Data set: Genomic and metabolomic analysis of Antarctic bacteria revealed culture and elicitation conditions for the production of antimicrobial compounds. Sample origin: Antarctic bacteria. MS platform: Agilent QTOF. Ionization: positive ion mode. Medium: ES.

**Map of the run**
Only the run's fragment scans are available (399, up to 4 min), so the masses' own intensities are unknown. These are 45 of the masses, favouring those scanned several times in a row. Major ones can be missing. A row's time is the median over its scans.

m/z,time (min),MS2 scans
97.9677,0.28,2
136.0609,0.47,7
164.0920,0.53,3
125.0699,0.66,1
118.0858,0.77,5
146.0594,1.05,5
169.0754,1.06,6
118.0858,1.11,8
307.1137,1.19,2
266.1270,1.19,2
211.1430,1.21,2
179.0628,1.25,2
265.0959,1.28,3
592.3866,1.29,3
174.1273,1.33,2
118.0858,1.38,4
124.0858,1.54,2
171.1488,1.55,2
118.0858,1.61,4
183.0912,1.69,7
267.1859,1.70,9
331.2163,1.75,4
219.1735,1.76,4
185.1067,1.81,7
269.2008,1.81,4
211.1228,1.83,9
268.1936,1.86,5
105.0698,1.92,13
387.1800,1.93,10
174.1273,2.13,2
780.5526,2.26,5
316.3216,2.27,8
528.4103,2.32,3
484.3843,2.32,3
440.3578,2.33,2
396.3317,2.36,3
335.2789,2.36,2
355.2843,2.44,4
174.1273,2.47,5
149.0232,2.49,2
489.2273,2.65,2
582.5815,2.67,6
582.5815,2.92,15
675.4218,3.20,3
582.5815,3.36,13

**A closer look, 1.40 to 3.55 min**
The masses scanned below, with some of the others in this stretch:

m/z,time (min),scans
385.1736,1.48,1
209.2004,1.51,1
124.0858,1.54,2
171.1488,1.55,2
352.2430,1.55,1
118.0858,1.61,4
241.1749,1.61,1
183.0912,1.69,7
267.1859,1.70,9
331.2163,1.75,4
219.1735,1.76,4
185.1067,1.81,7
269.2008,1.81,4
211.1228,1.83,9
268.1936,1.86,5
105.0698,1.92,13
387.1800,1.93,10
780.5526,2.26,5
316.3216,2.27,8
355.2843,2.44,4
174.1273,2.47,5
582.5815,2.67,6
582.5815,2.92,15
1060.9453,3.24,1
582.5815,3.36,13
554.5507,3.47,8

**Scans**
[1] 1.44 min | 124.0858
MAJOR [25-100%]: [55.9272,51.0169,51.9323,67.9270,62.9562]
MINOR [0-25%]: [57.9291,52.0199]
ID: Likely inorganic or metal-containing ion. A better scan would help confirm this.

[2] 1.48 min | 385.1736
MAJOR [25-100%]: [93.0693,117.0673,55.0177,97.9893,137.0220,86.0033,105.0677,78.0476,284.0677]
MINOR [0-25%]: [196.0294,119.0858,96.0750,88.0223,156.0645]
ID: Tentative composition C21H25N2O5+. Another ion of the same compound would help confirm this.
Assigned peaks:
- 55.0177: C3H3O+
- 93.0693: C7H9+
- 119.0858: C9H11+
- 137.0220: C7H5O3+
- 156.0645: C7H10NO3+

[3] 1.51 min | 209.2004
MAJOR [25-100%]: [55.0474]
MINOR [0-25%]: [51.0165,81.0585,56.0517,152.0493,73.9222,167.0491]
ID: Tentative composition C13H25N2+. A better scan would help confirm this. Some main peaks are unassigned, so the spectrum may be mixed.

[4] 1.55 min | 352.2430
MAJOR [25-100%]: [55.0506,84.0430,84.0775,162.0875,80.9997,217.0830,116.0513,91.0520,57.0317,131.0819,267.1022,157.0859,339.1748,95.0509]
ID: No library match. No confident formula. Low-mass fragments fit 57.0317 C3H5O+.

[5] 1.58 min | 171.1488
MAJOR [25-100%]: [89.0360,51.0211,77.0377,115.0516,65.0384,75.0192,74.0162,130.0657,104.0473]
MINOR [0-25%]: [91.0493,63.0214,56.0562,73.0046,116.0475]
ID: Tentative composition C9H19N2O+. A better scan would help confirm this. Some main peaks are unassigned, so the spectrum may be mixed.

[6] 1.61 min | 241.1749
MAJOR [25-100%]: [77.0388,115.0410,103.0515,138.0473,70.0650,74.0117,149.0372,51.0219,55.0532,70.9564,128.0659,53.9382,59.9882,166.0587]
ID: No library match. No confident formula. Low-mass fragments fit 70.0650 C4H8N+.

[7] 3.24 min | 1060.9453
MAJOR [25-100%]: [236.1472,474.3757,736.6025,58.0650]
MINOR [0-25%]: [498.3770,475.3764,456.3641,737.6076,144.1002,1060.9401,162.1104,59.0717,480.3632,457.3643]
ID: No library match. No confident formula. Low-mass fragments fit 58.0650 C3H8N+.

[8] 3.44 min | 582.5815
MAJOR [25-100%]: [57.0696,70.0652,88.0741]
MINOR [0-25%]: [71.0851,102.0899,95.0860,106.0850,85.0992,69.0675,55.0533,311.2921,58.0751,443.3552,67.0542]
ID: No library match. Candidate ion formulas, none certain: C37H76NO3+, score 0.76. The first would be C37H75NO3 as [M+H]+. Assuming C37H76NO3+: fragment formulas: 311.2921 C20H39O2+, 106.0850 C4H12NO2+, 102.0899 C5H12NO+, 95.0860 C7H11+, 88.0741 C4H10NO+, 71.0851 C5H11+, 70.0652 C4H8N+, 57.0696 C4H9+, 55.0533 C4H7+.

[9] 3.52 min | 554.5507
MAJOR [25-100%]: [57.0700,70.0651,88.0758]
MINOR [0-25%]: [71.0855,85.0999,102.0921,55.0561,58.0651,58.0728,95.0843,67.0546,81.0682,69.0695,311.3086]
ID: Tentative composition C35H72NO3+.
Assigned peaks:
- 57.0700: C4H9+
- 67.0546: C5H7+
- 71.0855: C5H11+
- 85.0999: C6H13+
- 95.0843: C7H11+

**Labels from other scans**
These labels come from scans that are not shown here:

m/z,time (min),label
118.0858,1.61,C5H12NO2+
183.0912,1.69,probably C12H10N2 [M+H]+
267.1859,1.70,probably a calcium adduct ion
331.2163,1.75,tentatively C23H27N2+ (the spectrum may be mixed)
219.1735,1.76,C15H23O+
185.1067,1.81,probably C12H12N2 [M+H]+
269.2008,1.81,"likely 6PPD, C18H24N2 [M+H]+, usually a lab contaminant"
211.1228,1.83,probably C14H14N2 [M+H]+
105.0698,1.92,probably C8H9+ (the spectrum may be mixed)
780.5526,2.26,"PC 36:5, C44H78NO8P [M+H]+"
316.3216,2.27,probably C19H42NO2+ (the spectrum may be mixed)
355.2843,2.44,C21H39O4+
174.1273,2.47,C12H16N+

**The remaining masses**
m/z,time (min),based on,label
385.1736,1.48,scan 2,tentatively C21H25N2O5+
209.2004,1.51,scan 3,tentatively C13H25N2+ (the spectrum may be mixed)
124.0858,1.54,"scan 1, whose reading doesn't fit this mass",no label
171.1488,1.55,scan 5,tentatively C9H19N2O+ (the spectrum may be mixed)
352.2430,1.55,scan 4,no label
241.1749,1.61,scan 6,no label
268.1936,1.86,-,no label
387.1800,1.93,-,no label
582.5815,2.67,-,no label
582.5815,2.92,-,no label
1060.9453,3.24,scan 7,no label
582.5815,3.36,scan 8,no label
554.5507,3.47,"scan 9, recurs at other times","tentatively C35H72NO3+ (perhaps background, or a peak's tail)"